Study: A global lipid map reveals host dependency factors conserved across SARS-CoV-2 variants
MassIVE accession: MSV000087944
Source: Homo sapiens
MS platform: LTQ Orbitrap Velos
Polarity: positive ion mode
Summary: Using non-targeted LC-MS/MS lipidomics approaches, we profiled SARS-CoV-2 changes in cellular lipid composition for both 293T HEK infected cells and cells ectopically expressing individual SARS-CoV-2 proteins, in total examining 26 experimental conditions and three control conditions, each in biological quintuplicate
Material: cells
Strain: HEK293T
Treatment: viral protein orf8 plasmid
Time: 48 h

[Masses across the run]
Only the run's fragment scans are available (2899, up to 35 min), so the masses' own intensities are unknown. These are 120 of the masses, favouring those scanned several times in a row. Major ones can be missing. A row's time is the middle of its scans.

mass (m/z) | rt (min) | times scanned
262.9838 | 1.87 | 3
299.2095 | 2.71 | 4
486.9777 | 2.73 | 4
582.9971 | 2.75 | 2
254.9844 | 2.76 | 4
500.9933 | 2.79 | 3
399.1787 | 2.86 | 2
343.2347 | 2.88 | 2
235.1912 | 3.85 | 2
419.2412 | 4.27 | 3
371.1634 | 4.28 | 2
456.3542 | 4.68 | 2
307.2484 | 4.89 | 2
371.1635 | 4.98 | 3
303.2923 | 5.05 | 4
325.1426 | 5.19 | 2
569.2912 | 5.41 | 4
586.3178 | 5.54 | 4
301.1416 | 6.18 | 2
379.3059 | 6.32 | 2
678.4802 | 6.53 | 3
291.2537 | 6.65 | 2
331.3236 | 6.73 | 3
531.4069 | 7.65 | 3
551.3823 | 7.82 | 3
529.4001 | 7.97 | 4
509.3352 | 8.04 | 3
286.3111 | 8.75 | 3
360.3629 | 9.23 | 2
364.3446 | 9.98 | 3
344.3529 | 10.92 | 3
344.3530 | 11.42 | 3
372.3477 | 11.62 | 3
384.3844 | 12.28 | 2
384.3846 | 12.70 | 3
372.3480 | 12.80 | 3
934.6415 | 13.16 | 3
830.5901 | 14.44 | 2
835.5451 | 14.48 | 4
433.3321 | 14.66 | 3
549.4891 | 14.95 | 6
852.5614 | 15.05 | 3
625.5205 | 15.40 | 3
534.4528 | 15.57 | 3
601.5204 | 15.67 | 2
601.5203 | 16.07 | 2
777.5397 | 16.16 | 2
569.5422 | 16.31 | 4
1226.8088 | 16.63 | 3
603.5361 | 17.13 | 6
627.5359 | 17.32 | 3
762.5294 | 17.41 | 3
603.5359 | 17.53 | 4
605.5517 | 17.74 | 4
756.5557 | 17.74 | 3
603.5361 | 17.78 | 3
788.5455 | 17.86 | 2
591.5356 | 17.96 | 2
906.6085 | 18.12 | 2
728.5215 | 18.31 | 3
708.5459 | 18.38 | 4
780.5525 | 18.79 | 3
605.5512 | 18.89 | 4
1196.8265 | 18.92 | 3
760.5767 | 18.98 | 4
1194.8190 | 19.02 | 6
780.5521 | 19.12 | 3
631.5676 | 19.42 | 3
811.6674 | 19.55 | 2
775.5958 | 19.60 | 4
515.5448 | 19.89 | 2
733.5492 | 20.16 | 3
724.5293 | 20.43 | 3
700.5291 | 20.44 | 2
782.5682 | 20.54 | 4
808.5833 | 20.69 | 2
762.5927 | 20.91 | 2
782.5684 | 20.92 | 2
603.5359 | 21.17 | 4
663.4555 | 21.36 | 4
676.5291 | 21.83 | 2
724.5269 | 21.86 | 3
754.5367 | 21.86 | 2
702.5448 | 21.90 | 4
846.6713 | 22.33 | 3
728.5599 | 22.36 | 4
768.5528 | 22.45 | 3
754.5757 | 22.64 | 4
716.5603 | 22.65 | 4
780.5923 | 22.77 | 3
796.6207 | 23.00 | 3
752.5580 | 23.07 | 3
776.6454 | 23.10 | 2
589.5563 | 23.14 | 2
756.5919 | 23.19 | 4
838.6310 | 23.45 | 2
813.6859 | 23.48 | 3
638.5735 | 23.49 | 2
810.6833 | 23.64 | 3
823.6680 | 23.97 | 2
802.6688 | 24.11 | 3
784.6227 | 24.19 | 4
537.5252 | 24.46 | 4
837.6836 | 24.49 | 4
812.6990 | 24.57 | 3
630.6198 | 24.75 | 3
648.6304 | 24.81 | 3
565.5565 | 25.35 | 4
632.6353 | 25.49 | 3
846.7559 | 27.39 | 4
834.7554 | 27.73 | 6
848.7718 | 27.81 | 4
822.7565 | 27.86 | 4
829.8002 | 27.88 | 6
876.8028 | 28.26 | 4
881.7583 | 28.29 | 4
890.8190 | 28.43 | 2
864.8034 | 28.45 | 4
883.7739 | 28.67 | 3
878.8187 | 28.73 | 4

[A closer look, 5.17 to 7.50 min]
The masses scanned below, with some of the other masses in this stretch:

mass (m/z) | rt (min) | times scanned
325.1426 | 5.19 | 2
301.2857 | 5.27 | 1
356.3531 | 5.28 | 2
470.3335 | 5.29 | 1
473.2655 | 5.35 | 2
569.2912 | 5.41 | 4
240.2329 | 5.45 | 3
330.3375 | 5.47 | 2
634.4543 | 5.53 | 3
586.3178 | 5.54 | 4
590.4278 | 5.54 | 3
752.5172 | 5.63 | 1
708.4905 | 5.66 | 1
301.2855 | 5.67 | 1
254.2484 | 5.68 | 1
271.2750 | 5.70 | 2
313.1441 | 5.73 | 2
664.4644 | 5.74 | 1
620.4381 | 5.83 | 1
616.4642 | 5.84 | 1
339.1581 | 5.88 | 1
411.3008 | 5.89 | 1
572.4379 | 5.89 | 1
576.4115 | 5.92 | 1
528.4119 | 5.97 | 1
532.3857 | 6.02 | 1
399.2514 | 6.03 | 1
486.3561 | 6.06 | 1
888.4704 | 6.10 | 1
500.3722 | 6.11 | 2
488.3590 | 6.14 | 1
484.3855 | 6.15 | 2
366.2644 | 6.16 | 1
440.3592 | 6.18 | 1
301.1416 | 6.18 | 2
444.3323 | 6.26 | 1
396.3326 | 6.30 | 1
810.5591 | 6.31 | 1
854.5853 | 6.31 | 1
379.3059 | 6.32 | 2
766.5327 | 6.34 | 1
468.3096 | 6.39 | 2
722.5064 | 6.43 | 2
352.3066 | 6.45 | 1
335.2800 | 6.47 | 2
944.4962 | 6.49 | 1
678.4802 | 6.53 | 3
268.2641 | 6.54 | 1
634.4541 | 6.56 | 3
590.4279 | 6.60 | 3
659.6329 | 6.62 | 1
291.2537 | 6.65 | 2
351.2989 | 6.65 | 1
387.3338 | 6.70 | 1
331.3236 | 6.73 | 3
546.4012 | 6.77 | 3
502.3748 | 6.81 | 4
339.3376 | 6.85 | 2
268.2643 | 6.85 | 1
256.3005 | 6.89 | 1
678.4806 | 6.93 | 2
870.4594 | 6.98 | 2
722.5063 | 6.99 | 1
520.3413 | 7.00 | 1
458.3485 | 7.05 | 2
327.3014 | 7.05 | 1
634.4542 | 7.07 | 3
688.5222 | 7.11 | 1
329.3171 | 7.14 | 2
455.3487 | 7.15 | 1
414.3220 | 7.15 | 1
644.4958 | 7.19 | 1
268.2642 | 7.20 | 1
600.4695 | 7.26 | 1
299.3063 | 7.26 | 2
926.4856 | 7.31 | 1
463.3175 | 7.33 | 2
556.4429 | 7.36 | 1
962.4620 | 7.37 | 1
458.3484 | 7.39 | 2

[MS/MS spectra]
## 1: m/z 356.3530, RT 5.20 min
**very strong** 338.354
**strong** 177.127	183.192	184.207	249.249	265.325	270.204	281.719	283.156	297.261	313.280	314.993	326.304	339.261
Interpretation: Ion formula probably C22H46NO2+. Much of the strong signal is not assigned to this ion.

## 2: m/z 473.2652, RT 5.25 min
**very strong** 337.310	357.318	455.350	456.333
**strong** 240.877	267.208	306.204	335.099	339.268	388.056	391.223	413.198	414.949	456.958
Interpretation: Ion formula probably C26H37N2O6+. This scan alone may not settle the call. Much of the strong signal is not assigned to this ion.

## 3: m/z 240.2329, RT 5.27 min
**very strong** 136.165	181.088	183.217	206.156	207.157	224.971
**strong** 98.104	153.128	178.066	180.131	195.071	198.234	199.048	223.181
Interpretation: Ion formula probably C15H30NO+. This scan alone may not settle the call. Much of the strong signal is not assigned to this ion.

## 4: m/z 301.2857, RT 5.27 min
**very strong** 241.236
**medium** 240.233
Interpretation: Likely formula C17H36N2O2 ([M+H]+, ion C17H37N2O2+). Much of the strong signal is not assigned to this ion.

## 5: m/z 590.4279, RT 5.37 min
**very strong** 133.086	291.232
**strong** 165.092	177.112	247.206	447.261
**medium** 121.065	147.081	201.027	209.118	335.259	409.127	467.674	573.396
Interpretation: Tentatively CCCCCCCCCc1ccc(OCCOCCOCCOCCOCCOCCOCCOCCO)cc1 or a related isomer (C31H56O9, [M+NH4]+). Confidence 0.52.
Possible structures for C31H56O9 [M+NH4]+ (probability):
  CCCCCCCCCc1ccc(OCCOCCOCCOCCOCCOCCOCCOCCO)cc1, p=29%
  CCC(C)CCC(CC)c1ccc(OCCOCCOCCOCCOCCOCCOCCOCCO)cc1, p=4%
  CCCCCCC(C)(C)c1ccc(OCCOCCOCCOCCOCCOCCOCCOCCO)cc1, p=4%
  CCCCC(CCCC)c1ccc(OCCOCCOCCOCCOCCOCCOCCOCCO)cc1, p=3%
  none of these, p=60%
Peaks:
  121.065 = C8H9O+
  147.081 = C10H11O+
  165.092 = C10H13O2+
  209.118 = C12H17O3+
  247.206 = C17H27O+
  291.232 = C19H31O2+
  447.261 = C22H39O9+

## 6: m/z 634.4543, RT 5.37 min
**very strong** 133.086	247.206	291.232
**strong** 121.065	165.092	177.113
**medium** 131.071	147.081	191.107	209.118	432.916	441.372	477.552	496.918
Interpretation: [M+NH4]+ of C33H60O10: Nonoxynol-9, CCCCCCCCCc1ccc(OCCOCCOCCOCCOCCOCCOCCOCCOCCO)cc1, or an isomer much like it. Confidence 0.97.
Possible structures for C33H60O10 [M+NH4]+ (probability):
  Nonoxynol-9, CCCCCCCCCc1ccc(OCCOCCOCCOCCOCCOCCOCCOCCOCCO)cc1, p=37%
  CCC(C)CC(C)(CC)c1ccc(OCCOCCOCCOCCOCCOCCOCCOCCOCCO)cc1, p=6%
  CCC(C)CCC(CC)c1ccc(OCCOCCOCCOCCOCCOCCOCCOCCOCCO)cc1, p=5%
  CCCCCCC(C)(C)c1ccc(OCCOCCOCCOCCOCCOCCOCCOCCOCCO)cc1, p=4%
  none of these, p=48%
Peaks:
  121.065 = C8H9O+
  131.071 = C6H11O3+
  133.086 = C6H13O3+
  147.081 = C10H11O+
  165.092 = C10H13O2+
  177.113 = C8H17O4+
  191.107 = C12H15O2+
  209.118 = C12H17O3+
  247.206 = C17H27O+
  291.232 = C19H31O2+

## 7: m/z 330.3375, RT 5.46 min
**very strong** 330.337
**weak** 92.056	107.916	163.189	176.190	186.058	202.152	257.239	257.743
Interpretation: Ion formula probably C20H44NO2+.

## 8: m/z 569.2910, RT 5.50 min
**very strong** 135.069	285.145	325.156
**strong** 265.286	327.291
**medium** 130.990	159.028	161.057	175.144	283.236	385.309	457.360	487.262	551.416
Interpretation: Ion formula probably C36H41O6+. This scan alone may not settle the call. Much of the strong signal is not assigned to this ion.

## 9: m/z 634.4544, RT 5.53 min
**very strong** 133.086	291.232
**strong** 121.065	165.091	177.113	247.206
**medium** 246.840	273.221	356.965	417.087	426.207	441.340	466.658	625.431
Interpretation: [M+NH4]+ of C33H60O10: Nonoxynol-9, CCCCCCCCCc1ccc(OCCOCCOCCOCCOCCOCCOCCOCCOCCO)cc1, or an isomer much like it. Confidence 0.96.
Possible structures for C33H60O10 [M+NH4]+ (probability):
  Nonoxynol-9, CCCCCCCCCc1ccc(OCCOCCOCCOCCOCCOCCOCCOCCOCCO)cc1, p=36%
  CCC(C)CC(C)(CC)c1ccc(OCCOCCOCCOCCOCCOCCOCCOCCOCCO)cc1, p=6%
  CCC(C)CCC(CC)c1ccc(OCCOCCOCCOCCOCCOCCOCCOCCOCCO)cc1, p=5%
  CCCCCCC(C)(C)c1ccc(OCCOCCOCCOCCOCCOCCOCCOCCOCCO)cc1, p=4%
  none of these, p=49%
Peaks:
  121.065 = C8H9O+
  133.086 = C6H13O3+
  165.091 = C10H13O2+
  177.113 = C8H17O4+
  247.206 = C17H27O+
  273.221 = C19H29O+
  291.232 = C19H31O2+

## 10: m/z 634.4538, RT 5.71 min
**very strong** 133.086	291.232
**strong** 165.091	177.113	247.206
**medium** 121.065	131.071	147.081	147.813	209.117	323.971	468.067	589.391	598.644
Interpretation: [M+NH4]+ of C33H60O10: Nonoxynol-9, CCCCCCCCCc1ccc(OCCOCCOCCOCCOCCOCCOCCOCCOCCO)cc1, or an isomer much like it. Confidence 0.98. Class: Phenol ethers.
Possible structures for C33H60O10 [M+NH4]+ (probability):
  Nonoxynol-9, CCCCCCCCCc1ccc(OCCOCCOCCOCCOCCOCCOCCOCCOCCO)cc1, p=37%
  CCC(C)CC(C)(CC)c1ccc(OCCOCCOCCOCCOCCOCCOCCOCCOCCO)cc1, p=6%
  CCC(C)CCC(CC)c1ccc(OCCOCCOCCOCCOCCOCCOCCOCCOCCO)cc1, p=5%
  CCCCCCC(C)(C)c1ccc(OCCOCCOCCOCCOCCOCCOCCOCCOCCO)cc1, p=4%
  none of these, p=48%
Peaks:
  121.065 = C8H9O+
  131.071 = C6H11O3+
  133.086 = C6H13O3+
  147.081 = C10H11O+
  165.091 = C10H13O2+
  177.113 = C8H17O4+
  209.117 = C12H17O3+
  247.206 = C17H27O+
  291.232 = C19H31O2+

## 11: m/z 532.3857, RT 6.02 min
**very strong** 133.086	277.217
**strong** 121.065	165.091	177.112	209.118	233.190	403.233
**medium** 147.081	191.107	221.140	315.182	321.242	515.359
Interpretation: Composition C28H54NO8+; not identified further. Confidence 1.00.
Peaks:
  121.065 = C8H9O+
  147.081 = C10H11O+
  165.091 = C10H13O2+
  191.107 = C12H15O2+
  209.118 = C12H17O3+
  233.190 = C16H25O+
  277.217 = C18H29O2+
  315.182 = C16H27O6+
  403.233 = C20H35O8+
  515.359 = C28H51O8+

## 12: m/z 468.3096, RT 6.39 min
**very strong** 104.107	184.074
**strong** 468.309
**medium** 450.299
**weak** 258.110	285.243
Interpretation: Lipid: LPC 14:0 (C22H46NO7P, [M+H]+).
Peaks:
  104.107 = C5H14NO+
  184.074 = C5H15NO4P+
  450.299 = C22H45NO6P+
  468.309 = precursor

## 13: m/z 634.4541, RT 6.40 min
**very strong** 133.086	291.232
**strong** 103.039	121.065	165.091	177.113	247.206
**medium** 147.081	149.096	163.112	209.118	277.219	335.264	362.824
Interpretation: [M+NH4]+ of C33H60O10: Nonoxynol-9, CCCCCCCCCc1ccc(OCCOCCOCCOCCOCCOCCOCCOCCOCCO)cc1, or an isomer much like it. Confidence 0.98.
Possible structures for C33H60O10 [M+NH4]+ (probability):
  Nonoxynol-9, CCCCCCCCCc1ccc(OCCOCCOCCOCCOCCOCCOCCOCCOCCO)cc1, p=37%
  CCC(C)CC(C)(CC)c1ccc(OCCOCCOCCOCCOCCOCCOCCOCCOCCO)cc1, p=6%
  CCC(C)CCC(CC)c1ccc(OCCOCCOCCOCCOCCOCCOCCOCCOCCO)cc1, p=5%
  CCCCCCC(C)(C)c1ccc(OCCOCCOCCOCCOCCOCCOCCOCCOCCO)cc1, p=4%
  none of these, p=48%
Peaks:
  103.039 = C4H7O3+
  121.065 = C8H9O+
  133.086 = C6H13O3+
  147.081 = C10H11O+
  149.096 = C10H13O+
  163.112 = C11H15O+
  165.091 = C10H13O2+
  177.113 = C8H17O4+
  209.118 = C12H17O3+
  247.206 = C17H27O+
  291.232 = C19H31O2+

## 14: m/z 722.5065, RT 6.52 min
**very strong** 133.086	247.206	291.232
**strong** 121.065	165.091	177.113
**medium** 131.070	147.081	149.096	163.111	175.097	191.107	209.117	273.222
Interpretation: Tentatively CCCCCCCCCc1ccc(OCCOCCOCCOCCOCCOCCOCCOCCOCCOCCOCCO)cc1 or a related isomer (C37H68O12, [M+NH4]+). Confidence 0.53.
Possible structures for C37H68O12 [M+NH4]+ (probability):
  CCCCCCCCCc1ccc(OCCOCCOCCOCCOCCOCCOCCOCCOCCOCCOCCO)cc1, p=39%
  CCCCCCC(C)(C)c1ccc(OCCOCCOCCOCCOCCOCCOCCOCCOCCOCCOCCO)cc1, p=5%
  CCC(C)CCC(CC)c1ccc(OCCOCCOCCOCCOCCOCCOCCOCCOCCOCCOCCO)cc1, p=5%
  CCCCCC(C)(CC)c1ccc(OCCOCCOCCOCCOCCOCCOCCOCCOCCOCCOCCO)cc1, p=4%
  none of these, p=47%
Peaks:
  121.065 = C8H9O+
  131.070 = C6H11O3+
  133.086 = C6H13O3+
  147.081 = C10H11O+
  149.096 = C10H13O+
  163.111 = C11H15O+
  165.091 = C10H13O2+
  175.097 = C8H15O4+
  177.113 = C8H17O4+
  191.107 = C12H15O2+
  209.117 = C12H17O3+
  247.206 = C17H27O+
  273.222 = C19H29O+
  291.232 = C19H31O2+

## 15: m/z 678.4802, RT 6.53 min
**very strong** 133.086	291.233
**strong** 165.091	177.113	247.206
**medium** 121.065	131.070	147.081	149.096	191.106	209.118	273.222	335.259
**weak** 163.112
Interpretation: Tentatively CCCCCCCCCc1ccc(OCCOCCOCCOCCOCCOCCOCCOCCOCCOCCO)cc1 or a related isomer (C35H64O11, [M+NH4]+). Confidence 0.53.
Possible structures for C35H64O11 [M+NH4]+ (probability):
  CCCCCCCCCc1ccc(OCCOCCOCCOCCOCCOCCOCCOCCOCCOCCO)cc1, p=34%
  CC(C)CC(C)CC(C)c1ccc(OCCOCCOCCOCCOCCOCCOCCOCCOCCOCCO)cc1, p=6%
  CCC(C)CCC(CC)c1ccc(OCCOCCOCCOCCOCCOCCOCCOCCOCCOCCO)cc1, p=6%
  CCCCCCC(C)(C)c1ccc(OCCOCCOCCOCCOCCOCCOCCOCCOCCOCCO)cc1, p=4%
  CC(C)CCCCCCc1ccc(OCCOCCOCCOCCOCCOCCOCCOCCOCCOCCO)cc1, p=3%
  none of these, p=47%
Peaks:
  121.065 = C8H9O+
  131.070 = C6H11O3+
  133.086 = C6H13O3+
  147.081 = C10H11O+
  149.096 = C10H13O+
  165.091 = C10H13O2+
  177.113 = C8H17O4+
  191.106 = C12H15O2+
  209.118 = C12H17O3+
  247.206 = C17H27O+
  273.222 = C19H29O+
  291.233 = C19H31O2+
  335.259 = C21H35O3+

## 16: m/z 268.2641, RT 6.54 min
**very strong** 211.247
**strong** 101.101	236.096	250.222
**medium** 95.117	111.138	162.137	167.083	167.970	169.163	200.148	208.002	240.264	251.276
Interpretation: Ion formula probably C17H34NO+. This scan alone may not settle the call. Much of the strong signal is not assigned to this ion.

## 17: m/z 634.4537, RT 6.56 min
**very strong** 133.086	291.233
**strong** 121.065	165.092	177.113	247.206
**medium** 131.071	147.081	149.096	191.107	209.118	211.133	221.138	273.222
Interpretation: [M+NH4]+ of C33H60O10: Nonoxynol-9, CCCCCCCCCc1ccc(OCCOCCOCCOCCOCCOCCOCCOCCOCCO)cc1, or an isomer much like it. Confidence 0.99.
Possible structures for C33H60O10 [M+NH4]+ (probability):
  Nonoxynol-9, CCCCCCCCCc1ccc(OCCOCCOCCOCCOCCOCCOCCOCCOCCO)cc1, p=38%
  CCC(C)CC(C)(CC)c1ccc(OCCOCCOCCOCCOCCOCCOCCOCCOCCO)cc1, p=6%
  CCC(C)CCC(CC)c1ccc(OCCOCCOCCOCCOCCOCCOCCOCCOCCO)cc1, p=5%
  CCCCCCC(C)(C)c1ccc(OCCOCCOCCOCCOCCOCCOCCOCCOCCO)cc1, p=4%
  none of these, p=47%
Peaks:
  121.065 = C8H9O+
  131.071 = C6H11O3+
  133.086 = C6H13O3+
  147.081 = C10H11O+
  149.096 = C10H13O+
  165.092 = C10H13O2+
  177.113 = C8H17O4+
  191.107 = C12H15O2+
  209.118 = C12H17O3+
  211.133 = C12H19O3+
  221.138 = C10H21O5+
  247.206 = C17H27O+
  273.222 = C19H29O+
  291.233 = C19H31O2+

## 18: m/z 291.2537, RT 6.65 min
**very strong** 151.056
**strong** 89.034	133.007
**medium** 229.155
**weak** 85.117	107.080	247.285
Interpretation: Ion formula probably C16H35O4+. This scan alone may not settle the call. Much of the strong signal is not assigned to this ion.

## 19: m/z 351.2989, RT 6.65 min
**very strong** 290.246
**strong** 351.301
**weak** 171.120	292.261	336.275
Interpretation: Ion formula probably C19H40N2NaO2+. Confidence 0.68. Class: Fatty Acyls.
Peaks:
  290.246 = C17H33NNaO+
  351.301 = precursor

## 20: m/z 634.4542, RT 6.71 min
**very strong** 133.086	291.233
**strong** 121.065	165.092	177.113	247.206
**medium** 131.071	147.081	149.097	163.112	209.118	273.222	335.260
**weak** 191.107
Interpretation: Tentatively Nonoxynol-9, CCCCCCCCCc1ccc(OCCOCCOCCOCCOCCOCCOCCOCCOCCO)cc1 (C33H60O10, [M+NH4]+). Confidence 0.52.
Possible structures for C33H60O10 [M+NH4]+ (probability):
  Nonoxynol-9, CCCCCCCCCc1ccc(OCCOCCOCCOCCOCCOCCOCCOCCOCCO)cc1, p=52%
  CCC(C)CCC(CC)c1ccc(OCCOCCOCCOCCOCCOCCOCCOCCOCCO)cc1, p=7%
  CCC(C)CC(C)(CC)c1ccc(OCCOCCOCCOCCOCCOCCOCCOCCOCCO)cc1, p=6%
  CCCCCCC(C)(C)c1ccc(OCCOCCOCCOCCOCCOCCOCCOCCOCCO)cc1, p=5%
  none of these, p=30%
Peaks:
  121.065 = C8H9O+
  131.071 = C6H11O3+
  133.086 = C6H13O3+
  147.081 = C10H11O+
  149.097 = C10H13O+
  163.112 = C11H15O+
  165.092 = C10H13O2+
  177.113 = C8H17O4+
  209.118 = C12H17O3+
  247.206 = C17H27O+
  273.222 = C19H29O+
  291.233 = C19H31O2+

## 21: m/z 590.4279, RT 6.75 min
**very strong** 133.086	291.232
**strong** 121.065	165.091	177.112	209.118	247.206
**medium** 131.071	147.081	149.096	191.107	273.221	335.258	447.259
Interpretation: Tentatively CCCCCCCCCc1ccc(OCCOCCOCCOCCOCCOCCOCCOCCO)cc1 or a related isomer (C31H56O9, [M+NH4]+). Confidence 0.52.
Possible structures for C31H56O9 [M+NH4]+ (probability):
  CCCCCCCCCc1ccc(OCCOCCOCCOCCOCCOCCOCCOCCO)cc1, p=32%
  CCCCCCC(C)(C)c1ccc(OCCOCCOCCOCCOCCOCCOCCOCCO)cc1, p=6%
  CCC(C)CCC(CC)c1ccc(OCCOCCOCCOCCOCCOCCOCCOCCO)cc1, p=4%
  CCCCC(CCCC)c1ccc(OCCOCCOCCOCCOCCOCCOCCOCCO)cc1, p=4%
  CCCCCC(C)(CC)c1ccc(OCCOCCOCCOCCOCCOCCOCCOCCO)cc1, p=3%
  none of these, p=51%
Peaks:
  121.065 = C8H9O+
  131.071 = C6H11O3+
  147.081 = C10H11O+
  149.096 = C10H13O+
  165.091 = C10H13O2+
  191.107 = C12H15O2+
  209.118 = C12H17O3+
  247.206 = C17H27O+
  273.221 = C19H29O+
  291.232 = C19H31O2+
  447.259 = C22H39O9+

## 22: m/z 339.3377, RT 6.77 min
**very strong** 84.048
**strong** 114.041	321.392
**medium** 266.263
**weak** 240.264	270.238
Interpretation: Composition C21H43N2O+; not identified further. This scan alone may not settle the call. Much of the strong signal is not assigned to this ion.

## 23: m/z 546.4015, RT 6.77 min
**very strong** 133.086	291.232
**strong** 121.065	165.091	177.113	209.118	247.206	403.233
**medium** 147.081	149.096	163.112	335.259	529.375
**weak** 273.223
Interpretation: Tentatively CCCCCCCCCc1ccc(OCCOCCOCCOCCOCCOCCOCCO)cc1 or a related isomer (C29H52O8, [M+NH4]+). Confidence 0.51.
Possible structures for C29H52O8 [M+NH4]+ (probability):
  CCCCCCCCCc1ccc(OCCOCCOCCOCCOCCOCCOCCO)cc1, p=21%
  CCCCCCC(C)(C)c1ccc(OCCOCCOCCOCCOCCOCCOCCO)cc1, p=17%
  none of these, p=62%
Peaks:
  121.065 = C8H9O+
  147.081 = C10H11O+
  149.096 = C10H13O+
  163.112 = C11H15O+
  165.091 = C10H13O2+
  209.118 = C12H17O3+
  247.206 = C17H27O+
  291.232 = C19H31O2+
  403.233 = C20H35O8+
  529.375 = C29H53O8+

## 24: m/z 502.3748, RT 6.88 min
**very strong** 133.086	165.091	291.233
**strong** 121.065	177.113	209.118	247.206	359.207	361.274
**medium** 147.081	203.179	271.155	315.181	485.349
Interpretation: Tentatively CCCCCCCCCc1ccc(OCCOCCOCCOCCOCCOCCO)cc1 or a related isomer (C27H48O7, [M+NH4]+). Confidence 0.51.
Possible structures for C27H48O7 [M+NH4]+ (probability):
  CCCCCCCCCc1ccc(OCCOCCOCCOCCOCCOCCO)cc1, p=21%
  CCCCCCC(C)(C)c1ccc(OCCOCCOCCOCCOCCOCCO)cc1, p=9%
  none of these, p=70%
Peaks:
  121.065 = C8H9O+
  147.081 = C10H11O+
  165.091 = C10H13O2+
  203.179 = C15H23+
  209.118 = C12H17O3+
  247.206 = C17H27O+
  271.155 = C14H23O5+
  315.181 = C16H27O6+
  359.207 = C18H31O7+
  485.349 = C27H49O7+

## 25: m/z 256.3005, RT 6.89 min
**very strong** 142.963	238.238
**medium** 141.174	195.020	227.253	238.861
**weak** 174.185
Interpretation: Ion formula probably C17H38N+. Much of the strong signal is not assigned to this ion.

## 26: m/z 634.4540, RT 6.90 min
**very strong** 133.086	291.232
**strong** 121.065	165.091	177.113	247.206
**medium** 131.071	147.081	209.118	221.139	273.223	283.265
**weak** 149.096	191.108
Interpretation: [M+NH4]+ of C33H60O10: Nonoxynol-9, CCCCCCCCCc1ccc(OCCOCCOCCOCCOCCOCCOCCOCCOCCO)cc1, or an isomer much like it. Confidence 0.99.
Possible structures for C33H60O10 [M+NH4]+ (probability):
  Nonoxynol-9, CCCCCCCCCc1ccc(OCCOCCOCCOCCOCCOCCOCCOCCOCCO)cc1, p=38%
  CCC(C)CC(C)(CC)c1ccc(OCCOCCOCCOCCOCCOCCOCCOCCOCCO)cc1, p=6%
  CCC(C)CCC(CC)c1ccc(OCCOCCOCCOCCOCCOCCOCCOCCOCCO)cc1, p=5%
  CCCCCCC(C)(C)c1ccc(OCCOCCOCCOCCOCCOCCOCCOCCOCCO)cc1, p=4%
  none of these, p=47%
Peaks:
  121.065 = C8H9O+
  131.071 = C6H11O3+
  133.086 = C6H13O3+
  147.081 = C10H11O+
  165.091 = C10H13O2+
  177.113 = C8H17O4+
  209.118 = C12H17O3+
  221.139 = C10H21O5+
  247.206 = C17H27O+
  291.232 = C19H31O2+

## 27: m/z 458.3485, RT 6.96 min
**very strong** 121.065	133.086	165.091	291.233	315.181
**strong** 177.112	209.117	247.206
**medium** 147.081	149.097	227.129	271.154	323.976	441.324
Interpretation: Likely formula C25H44O6 ([M+NH4]+, ion C25H48NO6+). Confidence 1.00.
Possible structures for C25H44O6 [M+NH4]+ (probability):
  CCCCCCC(C)(C)c1ccc(OCCOCCOCCOCCOCCO)cc1, p=43%
  CCCCCCCCCc1ccc(OCCOCCOCCOCCOCCO)cc1, p=11%
  CCCCCC(C)(CC)c1ccc(OCCOCCOCCOCCOCCO)cc1, p=4%
  CCC(C)CCC(CC)c1ccc(OCCOCCOCCOCCOCCO)cc1, p=4%
  none of these, p=38%
Peaks:
  121.065 = C8H9O+
  147.081 = C10H11O+
  149.097 = C10H13O+
  165.091 = C10H13O2+
  209.117 = C12H17O3+
  227.129 = C12H19O4+
  247.206 = C17H27O+
  271.154 = C14H23O5+
  315.181 = C16H27O6+

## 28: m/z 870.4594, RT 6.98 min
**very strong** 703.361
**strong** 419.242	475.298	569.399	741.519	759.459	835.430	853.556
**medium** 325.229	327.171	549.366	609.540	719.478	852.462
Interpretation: Ion formula probably C54H64NO9+. This scan alone may not settle the call.

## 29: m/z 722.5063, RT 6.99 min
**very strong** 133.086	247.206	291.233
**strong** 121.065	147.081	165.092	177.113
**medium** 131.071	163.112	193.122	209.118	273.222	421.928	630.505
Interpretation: Tentatively CCCCCCCCCc1ccc(OCCOCCOCCOCCOCCOCCOCCOCCOCCOCCOCCO)cc1 or a related isomer (C37H68O12, [M+NH4]+). Confidence 0.52.
Possible structures for C37H68O12 [M+NH4]+ (probability):
  CCCCCCCCCc1ccc(OCCOCCOCCOCCOCCOCCOCCOCCOCCOCCOCCO)cc1, p=39%
  CCCCCCC(C)(C)c1ccc(OCCOCCOCCOCCOCCOCCOCCOCCOCCOCCOCCO)cc1, p=5%
  CCC(C)CCC(CC)c1ccc(OCCOCCOCCOCCOCCOCCOCCOCCOCCOCCOCCO)cc1, p=5%
  CCCCCC(C)(CC)c1ccc(OCCOCCOCCOCCOCCOCCOCCOCCOCCOCCOCCO)cc1, p=4%
  none of these, p=47%
Peaks:
  121.065 = C8H9O+
  131.071 = C6H11O3+
  133.086 = C6H13O3+
  147.081 = C10H11O+
  163.112 = C11H15O+
  165.092 = C10H13O2+
  177.113 = C8H17O4+
  193.122 = C12H17O2+
  209.118 = C12H17O3+
  247.206 = C17H27O+
  273.222 = C19H29O+
  291.233 = C19H31O2+

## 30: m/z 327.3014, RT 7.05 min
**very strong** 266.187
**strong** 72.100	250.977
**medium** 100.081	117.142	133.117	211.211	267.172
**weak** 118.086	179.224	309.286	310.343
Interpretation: Ion formula probably C19H39N2O2+. This scan alone may not settle the call. Much of the strong signal is not assigned to this ion.

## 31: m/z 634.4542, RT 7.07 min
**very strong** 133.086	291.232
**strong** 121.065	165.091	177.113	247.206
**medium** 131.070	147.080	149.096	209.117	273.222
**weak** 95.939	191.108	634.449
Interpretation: [M+NH4]+ of C33H60O10: Nonoxynol-9, CCCCCCCCCc1ccc(OCCOCCOCCOCCOCCOCCOCCOCCOCCO)cc1, or an isomer much like it. Confidence 1.00.
Possible structures for C33H60O10 [M+NH4]+ (probability):
  Nonoxynol-9, CCCCCCCCCc1ccc(OCCOCCOCCOCCOCCOCCOCCOCCOCCO)cc1, p=38%
  CCC(C)CC(C)(CC)c1ccc(OCCOCCOCCOCCOCCOCCOCCOCCOCCO)cc1, p=6%
  CCC(C)CCC(CC)c1ccc(OCCOCCOCCOCCOCCOCCOCCOCCOCCO)cc1, p=5%
  CCCCCCC(C)(C)c1ccc(OCCOCCOCCOCCOCCOCCOCCOCCOCCO)cc1, p=4%
  none of these, p=47%
Peaks:
  121.065 = C8H9O+
  131.070 = C6H11O3+
  133.086 = C6H13O3+
  147.080 = C10H11O+
  149.096 = C10H13O+
  165.091 = C10H13O2+
  177.113 = C8H17O4+
  209.117 = C12H17O3+
  247.206 = C17H27O+
  273.222 = C19H29O+
  291.232 = C19H31O2+
  634.449 = precursor

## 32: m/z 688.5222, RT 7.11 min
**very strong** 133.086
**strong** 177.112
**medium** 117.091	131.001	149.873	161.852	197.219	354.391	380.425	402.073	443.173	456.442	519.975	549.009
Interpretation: Tentatively CCCCCCCOCCOCCOCCOCCOCCOCCOCCOCCOCCOCCOCCOCCCCC or a related isomer (C34H70O12, [M+NH4]+). Confidence 0.52. Class: Organooxygen compounds. This scan alone may not settle the call.
Peaks:
  117.091 = C6H13O2+
  133.086 = C6H13O3+
  177.112 = C8H17O4+

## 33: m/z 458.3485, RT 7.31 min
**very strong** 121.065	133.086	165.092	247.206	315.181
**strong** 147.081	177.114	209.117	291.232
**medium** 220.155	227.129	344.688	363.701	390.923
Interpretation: Likely formula C25H44O6 ([M+NH4]+, ion C25H48NO6+). Confidence 0.98.
Possible structures for C25H44O6 [M+NH4]+ (probability):
  CCCCCCC(C)(C)c1ccc(OCCOCCOCCOCCOCCO)cc1, p=43%
  CCCCCCCCCc1ccc(OCCOCCOCCOCCOCCO)cc1, p=11%
  CCCCCC(C)(CC)c1ccc(OCCOCCOCCOCCOCCO)cc1, p=4%
  CCC(C)CCC(CC)c1ccc(OCCOCCOCCOCCOCCO)cc1, p=4%
  none of these, p=38%
Peaks:
  121.065 = C8H9O+
  147.081 = C10H11O+
  165.092 = C10H13O2+
  209.117 = C12H17O3+
  220.155 = C10H22NO4+
  227.129 = C12H19O4+
  247.206 = C17H27O+
  315.181 = C16H27O6+

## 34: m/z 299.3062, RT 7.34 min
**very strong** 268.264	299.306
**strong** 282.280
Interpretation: Likely formula C18H38N2O ([M+H]+, ion C18H39N2O+). Confidence 1.00.
Possible structures for C18H38N2O [M+H]+ (probability):
  N-[3-(methylamino)propyl]tetradecanamide, CCCCCCCCCCCCCC(=O)NCCCNC, p=42%
  none of these, p=58%
Peaks:
  268.264 = C17H34NO+
  282.280 = C18H36NO+
  299.306 = precursor

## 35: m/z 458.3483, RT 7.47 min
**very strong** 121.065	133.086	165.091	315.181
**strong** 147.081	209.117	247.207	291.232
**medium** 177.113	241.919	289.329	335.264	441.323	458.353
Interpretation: Likely formula C25H44O6 ([M+NH4]+, ion C25H48NO6+). Confidence 0.99.
Possible structures for C25H44O6 [M+NH4]+ (probability):
  CCCCCCC(C)(C)c1ccc(OCCOCCOCCOCCOCCO)cc1, p=43%
  CCCCCCCCCc1ccc(OCCOCCOCCOCCOCCO)cc1, p=11%
  CCCCCC(C)(CC)c1ccc(OCCOCCOCCOCCOCCO)cc1, p=4%
  CCC(C)CCC(CC)c1ccc(OCCOCCOCCOCCOCCO)cc1, p=4%
  none of these, p=38%
Peaks:
  121.065 = C8H9O+
  147.081 = C10H11O+
  165.091 = C10H13O2+
  209.117 = C12H17O3+
  247.207 = C17H27O+
  315.181 = C16H27O6+
  441.323 = C25H45O6+
  458.353 = precursor

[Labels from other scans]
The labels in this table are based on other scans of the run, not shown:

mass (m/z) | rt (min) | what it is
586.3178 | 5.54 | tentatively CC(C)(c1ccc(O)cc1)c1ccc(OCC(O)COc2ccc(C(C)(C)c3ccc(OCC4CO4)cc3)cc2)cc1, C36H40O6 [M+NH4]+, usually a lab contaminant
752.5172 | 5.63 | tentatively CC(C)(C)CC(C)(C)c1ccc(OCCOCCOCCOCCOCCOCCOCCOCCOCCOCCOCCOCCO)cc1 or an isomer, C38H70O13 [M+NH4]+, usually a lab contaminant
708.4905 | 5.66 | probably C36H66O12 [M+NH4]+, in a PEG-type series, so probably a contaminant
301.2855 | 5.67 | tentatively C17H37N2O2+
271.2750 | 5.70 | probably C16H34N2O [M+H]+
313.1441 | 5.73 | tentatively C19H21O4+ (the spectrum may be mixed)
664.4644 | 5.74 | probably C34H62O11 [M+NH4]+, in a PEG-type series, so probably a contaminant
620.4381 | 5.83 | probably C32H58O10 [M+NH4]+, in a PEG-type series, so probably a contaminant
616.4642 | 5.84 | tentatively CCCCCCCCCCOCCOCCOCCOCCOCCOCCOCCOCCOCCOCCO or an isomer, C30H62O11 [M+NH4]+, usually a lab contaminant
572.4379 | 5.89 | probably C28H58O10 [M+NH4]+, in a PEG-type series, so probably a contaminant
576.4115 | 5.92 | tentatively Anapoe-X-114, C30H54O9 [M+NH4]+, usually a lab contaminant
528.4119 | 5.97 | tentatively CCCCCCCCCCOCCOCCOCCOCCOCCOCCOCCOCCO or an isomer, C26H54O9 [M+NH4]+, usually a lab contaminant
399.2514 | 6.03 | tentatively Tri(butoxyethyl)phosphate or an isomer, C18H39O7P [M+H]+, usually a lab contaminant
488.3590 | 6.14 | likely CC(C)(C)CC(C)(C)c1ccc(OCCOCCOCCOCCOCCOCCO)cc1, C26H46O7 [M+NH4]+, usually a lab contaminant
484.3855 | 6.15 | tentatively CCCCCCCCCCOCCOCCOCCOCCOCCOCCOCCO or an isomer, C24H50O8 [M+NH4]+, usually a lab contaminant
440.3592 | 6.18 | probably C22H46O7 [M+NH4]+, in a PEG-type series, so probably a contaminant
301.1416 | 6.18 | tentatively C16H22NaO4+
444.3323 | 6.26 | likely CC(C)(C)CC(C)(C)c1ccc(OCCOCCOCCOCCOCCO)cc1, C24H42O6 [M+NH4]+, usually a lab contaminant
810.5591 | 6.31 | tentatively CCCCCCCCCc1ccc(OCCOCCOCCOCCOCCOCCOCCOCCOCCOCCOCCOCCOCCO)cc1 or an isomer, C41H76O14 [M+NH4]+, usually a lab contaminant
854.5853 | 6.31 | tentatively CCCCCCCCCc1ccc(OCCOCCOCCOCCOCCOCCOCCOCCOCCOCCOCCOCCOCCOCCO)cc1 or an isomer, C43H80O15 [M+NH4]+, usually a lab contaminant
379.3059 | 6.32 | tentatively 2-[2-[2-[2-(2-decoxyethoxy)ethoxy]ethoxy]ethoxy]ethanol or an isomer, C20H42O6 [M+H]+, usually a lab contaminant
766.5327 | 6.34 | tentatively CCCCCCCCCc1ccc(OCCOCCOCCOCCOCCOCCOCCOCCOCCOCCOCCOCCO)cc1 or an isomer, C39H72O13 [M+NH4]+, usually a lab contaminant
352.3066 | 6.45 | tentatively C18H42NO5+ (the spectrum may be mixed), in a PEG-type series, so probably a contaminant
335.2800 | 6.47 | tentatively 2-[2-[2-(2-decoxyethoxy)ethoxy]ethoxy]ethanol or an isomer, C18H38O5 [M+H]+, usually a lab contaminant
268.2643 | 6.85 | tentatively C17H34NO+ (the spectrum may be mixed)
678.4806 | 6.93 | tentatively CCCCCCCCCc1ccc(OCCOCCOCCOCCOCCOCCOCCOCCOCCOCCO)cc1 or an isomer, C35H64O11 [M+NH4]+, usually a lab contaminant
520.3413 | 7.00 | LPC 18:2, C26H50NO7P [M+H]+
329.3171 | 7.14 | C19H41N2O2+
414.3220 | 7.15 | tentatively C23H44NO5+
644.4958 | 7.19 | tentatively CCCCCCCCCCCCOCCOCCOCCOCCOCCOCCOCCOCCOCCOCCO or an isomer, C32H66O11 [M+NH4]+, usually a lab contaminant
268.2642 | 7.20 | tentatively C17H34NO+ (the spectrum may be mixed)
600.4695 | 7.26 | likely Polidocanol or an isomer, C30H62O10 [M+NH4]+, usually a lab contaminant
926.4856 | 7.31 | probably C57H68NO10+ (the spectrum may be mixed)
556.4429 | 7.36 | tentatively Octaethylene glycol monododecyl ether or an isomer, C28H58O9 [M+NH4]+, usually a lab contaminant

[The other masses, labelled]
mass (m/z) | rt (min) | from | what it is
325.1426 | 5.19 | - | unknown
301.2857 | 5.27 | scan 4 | probably C17H36N2O2 [M+H]+ (the spectrum may be mixed)
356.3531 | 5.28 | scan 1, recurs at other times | tentatively C22H46NO2+ (the spectrum may be mixed) (perhaps background, or a peak's tail)
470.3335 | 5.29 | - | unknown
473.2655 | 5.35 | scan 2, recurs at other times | tentatively C26H37N2O6+ (the spectrum may be mixed) (perhaps background, or a peak's tail)
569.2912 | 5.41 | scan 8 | tentatively C36H41O6+ (the spectrum may be mixed)
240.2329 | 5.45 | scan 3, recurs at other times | tentatively C15H30NO+ (the spectrum may be mixed) (perhaps background, or a peak's tail)
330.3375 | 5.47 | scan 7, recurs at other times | tentatively C20H44NO2+ (perhaps background, or a peak's tail)
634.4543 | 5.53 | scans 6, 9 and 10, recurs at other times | Nonoxynol-9 or an isomer, C33H60O10 [M+NH4]+, usually a lab contaminant (perhaps background, or a peak's tail)
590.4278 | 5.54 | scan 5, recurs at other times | tentatively CCCCCCCCCc1ccc(OCCOCCOCCOCCOCCOCCOCCOCCO)cc1 or an isomer, C31H56O9 [M+NH4]+, usually a lab contaminant (perhaps background, or a peak's tail)
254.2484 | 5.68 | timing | probably [M+H-NH3]+ of the molecule that gives 271.2750 (C16H34N2O)
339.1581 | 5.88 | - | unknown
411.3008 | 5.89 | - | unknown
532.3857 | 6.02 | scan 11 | C28H54NO8+, in a PEG-type series, so probably a contaminant
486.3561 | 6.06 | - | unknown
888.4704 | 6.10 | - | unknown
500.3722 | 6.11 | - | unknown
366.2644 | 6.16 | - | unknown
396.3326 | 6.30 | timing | probably [M+NH4]+ of the molecule that gives 379.3059 (C20H42O6), usually a lab contaminant
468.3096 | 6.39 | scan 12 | LPC 14:0, C22H46NO7P [M+H]+
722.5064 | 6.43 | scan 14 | tentatively CCCCCCCCCc1ccc(OCCOCCOCCOCCOCCOCCOCCOCCOCCOCCOCCO)cc1 or an isomer, C37H68O12 [M+NH4]+, usually a lab contaminant
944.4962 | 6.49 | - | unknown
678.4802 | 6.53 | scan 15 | tentatively CCCCCCCCCc1ccc(OCCOCCOCCOCCOCCOCCOCCOCCOCCOCCO)cc1 or an isomer, C35H64O11 [M+NH4]+, usually a lab contaminant
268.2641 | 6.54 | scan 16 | tentatively C17H34NO+ (the spectrum may be mixed)
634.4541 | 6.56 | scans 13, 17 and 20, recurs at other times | Nonoxynol-9 or an isomer, C33H60O10 [M+NH4]+, usually a lab contaminant (perhaps background, or a peak's tail)
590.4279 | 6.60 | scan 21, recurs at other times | tentatively CCCCCCCCCc1ccc(OCCOCCOCCOCCOCCOCCOCCOCCO)cc1 or an isomer, C31H56O9 [M+NH4]+, usually a lab contaminant (perhaps background, or a peak's tail)
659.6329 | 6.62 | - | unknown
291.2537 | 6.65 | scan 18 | tentatively C16H35O4+ (the spectrum may be mixed)
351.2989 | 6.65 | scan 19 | tentatively C19H40N2NaO2+
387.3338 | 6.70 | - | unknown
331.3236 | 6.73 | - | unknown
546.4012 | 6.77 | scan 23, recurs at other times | tentatively CCCCCCCCCc1ccc(OCCOCCOCCOCCOCCOCCOCCO)cc1 or an isomer, C29H52O8 [M+NH4]+, usually a lab contaminant (perhaps background, or a peak's tail)
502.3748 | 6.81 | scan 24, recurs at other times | tentatively CCCCCCCCCc1ccc(OCCOCCOCCOCCOCCOCCO)cc1 or an isomer, C27H48O7 [M+NH4]+, usually a lab contaminant (perhaps background, or a peak's tail)
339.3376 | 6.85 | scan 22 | probably C21H43N2O+ (the spectrum may be mixed)
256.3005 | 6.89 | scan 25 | tentatively C17H38N+ (the spectrum may be mixed)
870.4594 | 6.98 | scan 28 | tentatively C54H64NO9+
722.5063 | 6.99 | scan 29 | tentatively CCCCCCCCCc1ccc(OCCOCCOCCOCCOCCOCCOCCOCCOCCOCCOCCO)cc1 or an isomer, C37H68O12 [M+NH4]+, usually a lab contaminant
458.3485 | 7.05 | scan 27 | probably C25H44O6 [M+NH4]+
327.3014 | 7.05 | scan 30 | tentatively C19H39N2O2+ (the spectrum may be mixed)
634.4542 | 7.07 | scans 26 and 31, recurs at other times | Nonoxynol-9 or an isomer, C33H60O10 [M+NH4]+, usually a lab contaminant (perhaps background, or a peak's tail)
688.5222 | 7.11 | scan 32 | tentatively CCCCCCCOCCOCCOCCOCCOCCOCCOCCOCCOCCOCCOCCOCCCCC or an isomer, C34H70O12 [M+NH4]+, usually a lab contaminant
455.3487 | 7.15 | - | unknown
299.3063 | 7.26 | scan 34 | probably C18H38N2O [M+H]+
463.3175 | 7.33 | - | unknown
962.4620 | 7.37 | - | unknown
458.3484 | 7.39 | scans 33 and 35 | probably C25H44O6 [M+NH4]+

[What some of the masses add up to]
- At 5.70 min, 2 masses probably come from one molecule, C16H34N2O: 271.2750 [M+H]+ and 254.2484 [M+H-NH3]+.
- At 6.32 min, 2 masses probably come from one molecule, tentatively 2-[2-[2-[2-(2-decoxyethoxy)ethoxy]ethoxy]ethoxy]ethanol or an isomer (C20H42O6), usually a lab contaminant: 379.3059 [M+H]+ and 396.3326 [M+NH4]+.